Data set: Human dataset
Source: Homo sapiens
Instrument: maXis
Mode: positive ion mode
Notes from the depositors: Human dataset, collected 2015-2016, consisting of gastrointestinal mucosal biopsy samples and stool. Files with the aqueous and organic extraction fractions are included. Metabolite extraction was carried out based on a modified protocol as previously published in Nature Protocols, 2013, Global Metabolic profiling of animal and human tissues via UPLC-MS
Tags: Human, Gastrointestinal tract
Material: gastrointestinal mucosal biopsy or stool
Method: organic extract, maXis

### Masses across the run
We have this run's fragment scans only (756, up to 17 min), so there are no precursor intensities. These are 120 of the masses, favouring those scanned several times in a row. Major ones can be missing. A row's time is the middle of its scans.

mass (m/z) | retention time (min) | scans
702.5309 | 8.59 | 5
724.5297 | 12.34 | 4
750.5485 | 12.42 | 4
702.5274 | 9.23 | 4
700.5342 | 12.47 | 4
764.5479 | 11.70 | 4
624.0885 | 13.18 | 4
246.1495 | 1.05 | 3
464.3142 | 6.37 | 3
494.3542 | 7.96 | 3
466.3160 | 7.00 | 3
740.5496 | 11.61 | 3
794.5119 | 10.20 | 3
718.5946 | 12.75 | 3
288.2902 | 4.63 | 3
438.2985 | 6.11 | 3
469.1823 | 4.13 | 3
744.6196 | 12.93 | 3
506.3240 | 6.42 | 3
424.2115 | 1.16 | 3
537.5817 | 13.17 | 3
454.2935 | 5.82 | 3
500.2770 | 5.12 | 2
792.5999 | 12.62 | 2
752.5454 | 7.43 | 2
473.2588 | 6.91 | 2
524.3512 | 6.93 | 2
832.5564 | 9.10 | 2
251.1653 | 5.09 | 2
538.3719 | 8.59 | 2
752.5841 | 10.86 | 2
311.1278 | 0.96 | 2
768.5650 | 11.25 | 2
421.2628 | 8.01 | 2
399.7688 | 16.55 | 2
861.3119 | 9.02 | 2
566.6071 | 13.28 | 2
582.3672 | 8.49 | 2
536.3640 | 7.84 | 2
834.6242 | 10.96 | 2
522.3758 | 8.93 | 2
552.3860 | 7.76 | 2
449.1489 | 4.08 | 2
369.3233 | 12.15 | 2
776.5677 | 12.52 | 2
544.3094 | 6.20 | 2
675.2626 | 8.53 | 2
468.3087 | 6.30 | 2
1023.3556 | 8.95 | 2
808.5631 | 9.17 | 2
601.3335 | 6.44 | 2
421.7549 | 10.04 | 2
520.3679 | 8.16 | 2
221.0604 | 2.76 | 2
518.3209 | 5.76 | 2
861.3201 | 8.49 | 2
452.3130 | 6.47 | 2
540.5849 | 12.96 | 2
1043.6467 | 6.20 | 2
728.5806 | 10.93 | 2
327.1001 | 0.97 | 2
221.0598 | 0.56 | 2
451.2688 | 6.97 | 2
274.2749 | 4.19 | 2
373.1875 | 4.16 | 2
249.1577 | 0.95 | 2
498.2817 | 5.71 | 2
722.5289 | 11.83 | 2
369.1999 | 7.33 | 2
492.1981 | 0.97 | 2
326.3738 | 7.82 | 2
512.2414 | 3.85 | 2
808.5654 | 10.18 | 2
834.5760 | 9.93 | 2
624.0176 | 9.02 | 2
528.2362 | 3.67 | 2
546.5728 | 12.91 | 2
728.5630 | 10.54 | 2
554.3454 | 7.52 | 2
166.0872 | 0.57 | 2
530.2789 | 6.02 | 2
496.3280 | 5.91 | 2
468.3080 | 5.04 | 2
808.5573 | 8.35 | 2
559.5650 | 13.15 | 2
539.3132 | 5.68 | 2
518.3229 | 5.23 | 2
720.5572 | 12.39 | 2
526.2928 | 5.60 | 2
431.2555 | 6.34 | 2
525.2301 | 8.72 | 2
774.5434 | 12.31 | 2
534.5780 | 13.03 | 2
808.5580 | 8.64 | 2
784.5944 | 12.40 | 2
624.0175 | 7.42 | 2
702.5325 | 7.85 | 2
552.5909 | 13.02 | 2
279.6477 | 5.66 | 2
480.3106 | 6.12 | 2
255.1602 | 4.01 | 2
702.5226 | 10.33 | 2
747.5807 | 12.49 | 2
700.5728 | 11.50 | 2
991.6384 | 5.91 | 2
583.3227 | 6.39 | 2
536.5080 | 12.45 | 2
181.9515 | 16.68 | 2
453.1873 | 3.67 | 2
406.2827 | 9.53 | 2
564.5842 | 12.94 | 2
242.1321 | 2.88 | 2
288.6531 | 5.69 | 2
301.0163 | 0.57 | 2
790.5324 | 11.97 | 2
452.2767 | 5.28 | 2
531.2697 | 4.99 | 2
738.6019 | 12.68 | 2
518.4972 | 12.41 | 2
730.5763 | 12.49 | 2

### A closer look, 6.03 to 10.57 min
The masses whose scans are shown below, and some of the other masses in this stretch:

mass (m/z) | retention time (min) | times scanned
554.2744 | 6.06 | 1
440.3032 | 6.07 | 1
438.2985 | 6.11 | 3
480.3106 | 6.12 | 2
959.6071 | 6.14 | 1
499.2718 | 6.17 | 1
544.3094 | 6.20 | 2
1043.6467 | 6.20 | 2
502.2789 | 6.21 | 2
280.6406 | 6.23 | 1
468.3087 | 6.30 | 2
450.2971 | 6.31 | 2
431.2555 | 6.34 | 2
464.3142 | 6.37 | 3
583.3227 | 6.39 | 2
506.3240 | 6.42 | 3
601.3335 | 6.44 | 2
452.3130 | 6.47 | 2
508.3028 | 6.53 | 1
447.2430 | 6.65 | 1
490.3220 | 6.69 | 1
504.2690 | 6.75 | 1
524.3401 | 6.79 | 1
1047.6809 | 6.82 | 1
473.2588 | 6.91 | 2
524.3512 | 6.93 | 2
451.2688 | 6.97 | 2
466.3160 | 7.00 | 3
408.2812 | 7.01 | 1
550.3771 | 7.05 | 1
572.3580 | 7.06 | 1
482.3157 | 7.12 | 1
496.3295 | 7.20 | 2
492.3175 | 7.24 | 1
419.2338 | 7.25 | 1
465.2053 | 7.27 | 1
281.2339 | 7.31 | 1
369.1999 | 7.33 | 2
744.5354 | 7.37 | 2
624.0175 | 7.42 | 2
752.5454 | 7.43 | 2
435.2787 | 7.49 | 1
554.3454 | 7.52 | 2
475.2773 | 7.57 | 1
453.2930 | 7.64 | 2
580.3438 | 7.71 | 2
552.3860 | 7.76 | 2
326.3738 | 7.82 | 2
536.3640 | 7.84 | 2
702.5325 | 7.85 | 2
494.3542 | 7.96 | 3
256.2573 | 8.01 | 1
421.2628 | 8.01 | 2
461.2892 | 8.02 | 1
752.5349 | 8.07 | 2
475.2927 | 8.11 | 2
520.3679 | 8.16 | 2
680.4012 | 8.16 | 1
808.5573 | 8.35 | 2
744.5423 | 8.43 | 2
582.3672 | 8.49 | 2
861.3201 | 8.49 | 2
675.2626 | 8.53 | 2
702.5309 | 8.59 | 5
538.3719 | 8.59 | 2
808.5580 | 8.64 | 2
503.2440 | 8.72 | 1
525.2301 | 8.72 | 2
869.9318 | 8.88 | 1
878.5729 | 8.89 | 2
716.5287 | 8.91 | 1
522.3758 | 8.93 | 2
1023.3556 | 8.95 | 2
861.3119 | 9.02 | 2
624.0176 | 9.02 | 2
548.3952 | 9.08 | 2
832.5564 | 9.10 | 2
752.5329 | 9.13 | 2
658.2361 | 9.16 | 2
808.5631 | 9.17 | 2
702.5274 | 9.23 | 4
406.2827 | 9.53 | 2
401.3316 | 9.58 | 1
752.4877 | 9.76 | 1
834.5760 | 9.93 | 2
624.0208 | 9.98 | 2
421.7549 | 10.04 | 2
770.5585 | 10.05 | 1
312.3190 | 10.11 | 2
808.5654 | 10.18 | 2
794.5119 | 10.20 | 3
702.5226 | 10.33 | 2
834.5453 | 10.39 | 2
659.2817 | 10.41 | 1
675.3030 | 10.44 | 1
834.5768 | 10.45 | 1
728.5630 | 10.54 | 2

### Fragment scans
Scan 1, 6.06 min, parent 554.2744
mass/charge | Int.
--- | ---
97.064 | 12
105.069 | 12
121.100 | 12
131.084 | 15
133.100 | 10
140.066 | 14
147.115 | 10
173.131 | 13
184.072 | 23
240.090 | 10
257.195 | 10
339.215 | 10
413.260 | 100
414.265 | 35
Tentative formulas, best first: C26H45NNaO8S+ 0.08. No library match.

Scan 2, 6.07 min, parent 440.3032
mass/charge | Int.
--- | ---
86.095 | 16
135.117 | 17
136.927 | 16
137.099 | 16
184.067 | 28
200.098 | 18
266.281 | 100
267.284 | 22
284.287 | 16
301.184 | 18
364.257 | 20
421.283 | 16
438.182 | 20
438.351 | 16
Low-mass fragments fit 135.117 C10H15+, 86.095 C5H12N+. Often a marker: 86.095 (leucine or isoleucine immonium); isomers are possible. No confident formula. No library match.

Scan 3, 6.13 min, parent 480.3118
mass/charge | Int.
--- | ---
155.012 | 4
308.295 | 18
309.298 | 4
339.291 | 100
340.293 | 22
Neutral losses: C2H8NO4P (phosphoethanolamine) to 339.291. LPE 18:1, C23H46NO7P, [M+H]+ (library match).

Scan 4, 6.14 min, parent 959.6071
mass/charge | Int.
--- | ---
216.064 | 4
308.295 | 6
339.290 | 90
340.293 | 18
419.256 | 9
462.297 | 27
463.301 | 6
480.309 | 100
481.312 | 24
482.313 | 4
Elutes with scan 3, and the two masses fit one molecule, C23H46NO7P, as [M+H]+ there and [2M+H]+ here. That would make the ion C46H93N2O14P2+.

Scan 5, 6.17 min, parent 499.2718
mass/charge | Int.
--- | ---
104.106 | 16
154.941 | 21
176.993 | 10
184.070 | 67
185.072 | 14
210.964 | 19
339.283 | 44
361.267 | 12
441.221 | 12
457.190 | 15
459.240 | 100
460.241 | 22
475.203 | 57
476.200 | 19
Low-mass fragments fit 104.106 C5H14NO+. Often a marker: 104.106 (choline); isomers are possible. No confident formula. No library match.

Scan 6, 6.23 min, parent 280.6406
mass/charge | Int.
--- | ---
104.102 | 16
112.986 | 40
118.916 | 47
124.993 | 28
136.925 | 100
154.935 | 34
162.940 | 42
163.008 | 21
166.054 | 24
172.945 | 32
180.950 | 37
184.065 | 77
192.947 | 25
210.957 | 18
Likely inorganic or metal-containing ion. (p = 0.80)

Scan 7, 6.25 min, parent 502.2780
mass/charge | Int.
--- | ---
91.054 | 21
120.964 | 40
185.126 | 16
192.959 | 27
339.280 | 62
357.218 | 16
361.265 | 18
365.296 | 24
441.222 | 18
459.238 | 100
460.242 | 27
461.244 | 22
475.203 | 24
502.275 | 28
Low-mass fragments fit 91.054 C7H7+. Often a marker: 91.054 (benzyl or tropylium); isomers are possible. No confident formula. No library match.

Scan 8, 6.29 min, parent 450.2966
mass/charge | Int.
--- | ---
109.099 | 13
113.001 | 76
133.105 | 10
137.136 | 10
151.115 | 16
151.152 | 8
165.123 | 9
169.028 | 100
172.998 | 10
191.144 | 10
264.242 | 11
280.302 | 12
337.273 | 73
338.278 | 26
Best ion formula, uncertain: C22H45NO6P+. This ion alone may not settle the call. (p = 0.75)

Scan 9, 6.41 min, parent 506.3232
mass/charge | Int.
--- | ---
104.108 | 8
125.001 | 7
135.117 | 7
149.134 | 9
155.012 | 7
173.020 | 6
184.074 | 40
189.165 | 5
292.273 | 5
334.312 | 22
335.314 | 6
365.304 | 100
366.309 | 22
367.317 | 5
Fragment formulas: 365.304 C23H41O3+, 334.312 C22H40NO+, 173.020 C3H10O6P+, 135.117 C10H15+, 125.001 C2H6O4P+, 104.108 C5H14NO+. Ion formula C25H49NO7P+; adduct and structure open. (p = 0.99)

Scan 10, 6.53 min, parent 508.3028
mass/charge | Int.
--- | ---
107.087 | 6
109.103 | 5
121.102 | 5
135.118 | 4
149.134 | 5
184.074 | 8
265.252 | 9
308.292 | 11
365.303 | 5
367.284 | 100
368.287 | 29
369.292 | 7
Fragment formulas: 367.284 C22H39O4+, 308.292 C20H38NO+. Ion formula C24H47NO8P+; adduct and structure open. (p = 1.00)

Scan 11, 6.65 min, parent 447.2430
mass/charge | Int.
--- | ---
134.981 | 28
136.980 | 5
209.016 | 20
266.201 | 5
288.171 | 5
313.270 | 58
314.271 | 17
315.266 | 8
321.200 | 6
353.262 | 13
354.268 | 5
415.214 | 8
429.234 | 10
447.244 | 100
Neutral losses: H2O to 429.234, CH4O to 415.214. Best ion formula, uncertain: C20H41NaO7P+. A better scan would help confirm this.

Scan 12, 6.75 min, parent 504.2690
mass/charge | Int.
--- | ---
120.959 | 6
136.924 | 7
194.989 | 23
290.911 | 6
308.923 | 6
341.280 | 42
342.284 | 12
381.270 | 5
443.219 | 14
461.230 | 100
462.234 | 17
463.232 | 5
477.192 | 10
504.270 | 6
Assigned ions: 461.230 C20H39NaO8P+, 443.219 C20H37NaO7P+. A weak lead: LPE 17:1;O, C22H44NO8P, [M+Na]+. (p = 0.53)

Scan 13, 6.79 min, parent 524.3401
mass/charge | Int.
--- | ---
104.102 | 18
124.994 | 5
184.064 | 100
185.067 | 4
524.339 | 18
Tentative formulas, best first: C29H50NO5S+ 0.32. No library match.

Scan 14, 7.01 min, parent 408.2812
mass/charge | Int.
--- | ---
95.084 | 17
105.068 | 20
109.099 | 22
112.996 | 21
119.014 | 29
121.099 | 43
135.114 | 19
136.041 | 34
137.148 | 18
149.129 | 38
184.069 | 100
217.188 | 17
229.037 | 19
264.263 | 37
No confident formula. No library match.

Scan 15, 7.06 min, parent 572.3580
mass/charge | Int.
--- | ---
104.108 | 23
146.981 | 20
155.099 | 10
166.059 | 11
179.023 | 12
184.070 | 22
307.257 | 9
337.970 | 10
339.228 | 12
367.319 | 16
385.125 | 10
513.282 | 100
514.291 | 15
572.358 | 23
Neutral losses: C3H9N to 513.282. Low-mass fragments fit 104.108 C5H14NO+. Often a marker: 104.108 (choline); isomers are possible. No confident formula. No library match.

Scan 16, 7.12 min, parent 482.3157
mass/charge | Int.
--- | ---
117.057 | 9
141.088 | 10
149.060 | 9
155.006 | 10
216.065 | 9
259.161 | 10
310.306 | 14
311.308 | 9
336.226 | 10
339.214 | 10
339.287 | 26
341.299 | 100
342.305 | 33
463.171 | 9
Neutral losses: C2H8NO4P to 341.299. No confident formula. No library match.

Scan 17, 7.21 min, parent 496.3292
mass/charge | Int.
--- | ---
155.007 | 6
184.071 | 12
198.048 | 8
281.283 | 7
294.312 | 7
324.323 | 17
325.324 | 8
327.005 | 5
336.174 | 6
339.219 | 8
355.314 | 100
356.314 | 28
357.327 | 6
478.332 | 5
Best ion formula, uncertain: C27H46NO7+. The call may need more than this one scan. Much of the strong signal is not assigned to this ion.

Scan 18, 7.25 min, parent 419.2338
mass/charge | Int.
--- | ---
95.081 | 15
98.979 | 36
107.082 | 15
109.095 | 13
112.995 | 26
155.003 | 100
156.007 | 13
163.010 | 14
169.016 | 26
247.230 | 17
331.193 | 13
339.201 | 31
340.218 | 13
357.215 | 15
No confident formula. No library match.

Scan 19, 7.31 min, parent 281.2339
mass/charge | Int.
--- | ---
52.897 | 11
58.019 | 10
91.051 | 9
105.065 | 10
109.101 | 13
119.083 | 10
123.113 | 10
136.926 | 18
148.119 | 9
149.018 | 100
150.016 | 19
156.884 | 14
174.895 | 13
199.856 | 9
No confident formula. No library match.

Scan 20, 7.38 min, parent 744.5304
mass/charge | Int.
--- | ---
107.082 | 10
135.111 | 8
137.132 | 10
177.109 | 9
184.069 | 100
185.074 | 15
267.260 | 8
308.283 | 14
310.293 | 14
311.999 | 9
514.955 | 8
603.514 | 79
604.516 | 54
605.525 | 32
Neutral losses: C2H8NO4P to 603.514. Low-mass fragments fit 137.132 C10H17+, 135.111 C5H15N2O2+. No confident formula. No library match.

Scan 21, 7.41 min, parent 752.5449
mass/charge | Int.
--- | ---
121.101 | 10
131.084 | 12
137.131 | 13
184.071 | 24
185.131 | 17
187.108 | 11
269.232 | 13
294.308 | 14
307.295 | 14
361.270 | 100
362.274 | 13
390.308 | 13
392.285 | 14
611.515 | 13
Best ion formula, uncertain: C39H79NO10P+.

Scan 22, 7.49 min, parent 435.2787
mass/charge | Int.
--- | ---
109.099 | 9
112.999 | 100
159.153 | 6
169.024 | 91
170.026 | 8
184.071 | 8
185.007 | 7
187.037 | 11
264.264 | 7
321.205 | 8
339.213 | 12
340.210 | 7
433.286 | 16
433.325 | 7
No confident formula. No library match.

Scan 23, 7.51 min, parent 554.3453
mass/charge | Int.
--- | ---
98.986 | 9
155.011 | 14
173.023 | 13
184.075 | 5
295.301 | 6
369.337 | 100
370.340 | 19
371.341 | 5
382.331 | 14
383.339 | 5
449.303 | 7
Probably LPS 20:0, C26H52NO9P, as [M+H]+. (p = 0.75)

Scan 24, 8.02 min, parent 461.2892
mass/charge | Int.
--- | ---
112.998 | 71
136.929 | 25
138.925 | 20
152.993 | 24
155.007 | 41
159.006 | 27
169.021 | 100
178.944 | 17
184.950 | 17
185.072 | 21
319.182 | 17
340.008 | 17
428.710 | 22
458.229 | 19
No confident formula. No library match.

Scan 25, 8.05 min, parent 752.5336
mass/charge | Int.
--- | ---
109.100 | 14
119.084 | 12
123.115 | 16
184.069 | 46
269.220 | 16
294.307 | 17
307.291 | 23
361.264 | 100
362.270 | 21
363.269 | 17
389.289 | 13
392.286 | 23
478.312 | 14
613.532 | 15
No confident formula. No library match.

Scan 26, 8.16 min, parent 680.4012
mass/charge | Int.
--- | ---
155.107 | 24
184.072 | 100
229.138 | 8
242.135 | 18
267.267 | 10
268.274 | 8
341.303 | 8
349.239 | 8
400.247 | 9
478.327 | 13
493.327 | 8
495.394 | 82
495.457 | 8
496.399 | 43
No confident formula. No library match.

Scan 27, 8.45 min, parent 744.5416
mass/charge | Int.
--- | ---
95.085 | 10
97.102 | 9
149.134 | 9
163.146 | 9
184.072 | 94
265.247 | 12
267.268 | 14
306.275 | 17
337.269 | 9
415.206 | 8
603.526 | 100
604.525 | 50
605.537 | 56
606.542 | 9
Neutral losses: C2H8NO4P to 603.526. Low-mass fragments fit 97.102 C7H13+. No confident formula. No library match.

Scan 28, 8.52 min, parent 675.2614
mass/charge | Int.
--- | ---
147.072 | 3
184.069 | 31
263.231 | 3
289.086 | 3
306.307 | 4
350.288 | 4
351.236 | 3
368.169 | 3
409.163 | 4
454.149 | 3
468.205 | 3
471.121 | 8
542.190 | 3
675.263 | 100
Fragment formulas: 471.121 C22H24NaO10+, 351.236 C17H35O7+. Best ion formula, uncertain: C32H44NaO14+. (p = 0.52)

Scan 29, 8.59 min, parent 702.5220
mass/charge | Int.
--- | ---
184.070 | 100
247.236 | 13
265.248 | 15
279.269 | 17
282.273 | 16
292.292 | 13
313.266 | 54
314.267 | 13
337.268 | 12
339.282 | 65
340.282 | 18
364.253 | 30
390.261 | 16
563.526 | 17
No confident formula. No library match.

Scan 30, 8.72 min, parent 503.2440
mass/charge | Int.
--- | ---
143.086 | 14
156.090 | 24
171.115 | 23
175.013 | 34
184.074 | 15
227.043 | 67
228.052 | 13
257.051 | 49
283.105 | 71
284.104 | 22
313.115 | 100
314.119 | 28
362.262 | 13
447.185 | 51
No confident formula. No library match.

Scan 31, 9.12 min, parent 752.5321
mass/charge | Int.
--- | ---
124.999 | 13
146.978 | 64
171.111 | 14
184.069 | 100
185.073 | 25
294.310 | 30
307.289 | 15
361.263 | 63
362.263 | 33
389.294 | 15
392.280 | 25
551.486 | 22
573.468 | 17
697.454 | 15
No confident formula. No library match.

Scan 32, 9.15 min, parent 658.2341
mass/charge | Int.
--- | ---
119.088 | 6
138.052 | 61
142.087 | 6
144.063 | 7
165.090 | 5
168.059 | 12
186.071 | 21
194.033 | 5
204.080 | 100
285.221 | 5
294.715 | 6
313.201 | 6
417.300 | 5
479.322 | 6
Fragment formulas: 313.201 C17H29O5+, 285.221 C20H29O+, 204.080 C15H10N+, 165.090 C10H13O2+, 142.087 C7H12NO2+. Best ion formula, uncertain: C29H40NO16+. (p = 0.80)

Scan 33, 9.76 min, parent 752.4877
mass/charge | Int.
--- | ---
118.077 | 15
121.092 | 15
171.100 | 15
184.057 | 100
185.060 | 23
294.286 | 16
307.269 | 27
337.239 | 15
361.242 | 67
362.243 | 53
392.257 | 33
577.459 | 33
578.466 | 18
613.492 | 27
No confident formula. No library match.

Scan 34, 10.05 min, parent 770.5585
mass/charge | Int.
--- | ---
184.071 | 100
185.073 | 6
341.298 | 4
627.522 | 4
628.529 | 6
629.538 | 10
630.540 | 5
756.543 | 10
Neutral losses: C2H8NO4P to 629.538. Best ion formula, uncertain: C41H82NNaO8P+. This ion alone may not settle the call. (p = 0.60)

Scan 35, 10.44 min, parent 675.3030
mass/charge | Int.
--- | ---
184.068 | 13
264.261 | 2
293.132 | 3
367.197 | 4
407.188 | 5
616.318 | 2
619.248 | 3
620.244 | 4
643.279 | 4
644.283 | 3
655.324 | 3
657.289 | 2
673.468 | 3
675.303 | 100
Neutral losses: H2O to 657.289, CH4O to 643.279. Tentative formulas, best first: C39H44N2NaO7+ 0.21. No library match.

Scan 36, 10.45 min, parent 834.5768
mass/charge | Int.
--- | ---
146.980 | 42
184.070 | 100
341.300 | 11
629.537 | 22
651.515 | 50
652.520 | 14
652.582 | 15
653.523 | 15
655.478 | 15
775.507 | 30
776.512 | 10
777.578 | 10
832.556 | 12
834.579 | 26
Neutral losses: C3H9N to 775.507. No confident formula. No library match.

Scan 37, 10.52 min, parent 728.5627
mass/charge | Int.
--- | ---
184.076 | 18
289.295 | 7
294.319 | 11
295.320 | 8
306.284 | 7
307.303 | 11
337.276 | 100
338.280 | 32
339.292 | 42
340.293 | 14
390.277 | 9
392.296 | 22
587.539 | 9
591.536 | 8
Assigned product ions: 587.539 C39H71O3+, 392.296 C27H38NO+, 184.076 C12H10NO+. Ion formula C41H79NO7P+; adduct and structure open. (p = 0.98)

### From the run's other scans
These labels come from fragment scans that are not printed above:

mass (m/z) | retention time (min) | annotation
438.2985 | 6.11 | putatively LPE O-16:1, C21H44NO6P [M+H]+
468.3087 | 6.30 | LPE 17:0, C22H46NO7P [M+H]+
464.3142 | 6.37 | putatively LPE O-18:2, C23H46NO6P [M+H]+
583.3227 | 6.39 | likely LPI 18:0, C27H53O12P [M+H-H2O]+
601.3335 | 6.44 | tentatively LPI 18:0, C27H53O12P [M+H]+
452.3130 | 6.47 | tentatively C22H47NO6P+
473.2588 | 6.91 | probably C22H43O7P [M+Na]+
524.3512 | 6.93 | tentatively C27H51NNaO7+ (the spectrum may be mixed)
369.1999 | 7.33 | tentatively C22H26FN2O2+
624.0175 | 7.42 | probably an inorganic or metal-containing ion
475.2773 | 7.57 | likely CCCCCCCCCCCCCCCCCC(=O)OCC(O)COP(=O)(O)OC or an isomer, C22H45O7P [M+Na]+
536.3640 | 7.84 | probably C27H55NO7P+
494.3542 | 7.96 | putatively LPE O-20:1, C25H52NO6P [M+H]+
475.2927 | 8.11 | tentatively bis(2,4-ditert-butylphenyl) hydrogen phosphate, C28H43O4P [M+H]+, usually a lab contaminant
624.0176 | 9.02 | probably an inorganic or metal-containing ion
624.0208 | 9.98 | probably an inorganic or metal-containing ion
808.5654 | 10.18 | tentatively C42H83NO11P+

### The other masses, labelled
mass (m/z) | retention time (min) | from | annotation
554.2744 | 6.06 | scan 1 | unknown
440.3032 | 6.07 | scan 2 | unknown
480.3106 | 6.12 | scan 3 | putatively LPE 18:1, C23H46NO7P [M+H]+
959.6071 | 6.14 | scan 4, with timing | probably [2M+H]+ of the molecule that gives 480.3106 (putatively LPE 18:1)
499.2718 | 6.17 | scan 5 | unknown
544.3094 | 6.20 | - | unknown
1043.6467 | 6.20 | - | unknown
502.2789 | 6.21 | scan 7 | unknown
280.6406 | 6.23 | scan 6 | probably an inorganic or metal-containing ion
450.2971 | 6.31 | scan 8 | tentatively C22H45NO6P+
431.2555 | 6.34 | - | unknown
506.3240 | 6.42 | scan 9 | C25H49NO7P+
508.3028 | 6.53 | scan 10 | C24H47NO8P+
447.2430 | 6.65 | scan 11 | tentatively C20H41NaO7P+
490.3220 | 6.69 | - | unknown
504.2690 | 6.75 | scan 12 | tentatively LPE 17:1;O, C22H44NO8P [M+Na]+
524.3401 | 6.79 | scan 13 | unknown
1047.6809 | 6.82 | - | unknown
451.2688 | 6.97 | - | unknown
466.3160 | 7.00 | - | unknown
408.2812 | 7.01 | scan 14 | unknown
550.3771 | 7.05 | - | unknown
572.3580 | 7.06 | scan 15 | unknown
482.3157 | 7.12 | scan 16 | unknown
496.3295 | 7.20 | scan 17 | tentatively C27H46NO7+ (the spectrum may be mixed)
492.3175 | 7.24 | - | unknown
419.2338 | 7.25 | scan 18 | unknown
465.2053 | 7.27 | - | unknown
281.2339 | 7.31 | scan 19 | unknown
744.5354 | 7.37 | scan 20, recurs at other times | unknown (perhaps background, or a peak's tail)
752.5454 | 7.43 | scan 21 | tentatively C39H79NO10P+
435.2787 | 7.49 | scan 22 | unknown
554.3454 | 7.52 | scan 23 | likely LPS 20:0, C26H52NO9P [M+H]+
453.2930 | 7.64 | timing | probably [M+H]+ of the molecule that gives 475.2773 (likely CCCCCCCCCCCCCCCCCC(=O)OCC(O)COP(=O)(O)OC or an isomer)
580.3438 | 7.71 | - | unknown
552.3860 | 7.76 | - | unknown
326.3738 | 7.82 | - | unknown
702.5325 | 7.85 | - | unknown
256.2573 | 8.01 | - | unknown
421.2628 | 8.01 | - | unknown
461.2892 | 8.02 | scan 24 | unknown
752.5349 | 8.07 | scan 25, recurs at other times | unknown (perhaps background, or a peak's tail)
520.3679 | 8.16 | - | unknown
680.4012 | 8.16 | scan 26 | unknown
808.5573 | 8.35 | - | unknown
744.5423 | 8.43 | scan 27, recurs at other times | unknown (perhaps background, or a peak's tail)
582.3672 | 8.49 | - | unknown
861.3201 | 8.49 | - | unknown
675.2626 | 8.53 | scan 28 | tentatively C32H44NaO14+
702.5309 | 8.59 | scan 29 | unknown
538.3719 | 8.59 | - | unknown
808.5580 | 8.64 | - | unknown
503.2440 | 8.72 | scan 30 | unknown
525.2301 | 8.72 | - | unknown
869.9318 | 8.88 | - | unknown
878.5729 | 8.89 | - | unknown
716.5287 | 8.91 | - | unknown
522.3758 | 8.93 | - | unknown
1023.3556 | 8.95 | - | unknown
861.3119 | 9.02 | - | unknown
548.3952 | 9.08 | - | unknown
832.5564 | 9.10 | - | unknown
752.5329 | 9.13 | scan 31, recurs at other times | unknown (perhaps background, or a peak's tail)
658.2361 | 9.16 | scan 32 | tentatively C29H40NO16+
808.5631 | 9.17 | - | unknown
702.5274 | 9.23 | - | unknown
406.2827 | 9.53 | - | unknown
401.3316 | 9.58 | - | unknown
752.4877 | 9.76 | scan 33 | unknown
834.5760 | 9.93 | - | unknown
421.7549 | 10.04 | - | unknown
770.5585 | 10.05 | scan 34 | tentatively C41H82NNaO8P+
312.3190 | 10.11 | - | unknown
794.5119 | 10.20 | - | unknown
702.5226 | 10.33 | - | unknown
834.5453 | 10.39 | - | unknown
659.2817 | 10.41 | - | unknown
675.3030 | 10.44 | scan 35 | unknown
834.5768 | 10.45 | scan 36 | unknown
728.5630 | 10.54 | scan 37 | C41H79NO7P+

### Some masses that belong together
- At 6.12 min, 2 masses probably come from one molecule, putatively LPE 18:1 (C23H46NO7P): 480.3106 [M+H]+ and 959.6071 [2M+H]+.
- At 7.57 min, 2 masses probably come from one molecule, likely CCCCCCCCCCCCCCCCCC(=O)OCC(O)COP(=O)(O)OC or an isomer (C22H45O7P): 475.2773 [M+Na]+ and 453.2930 [M+H]+.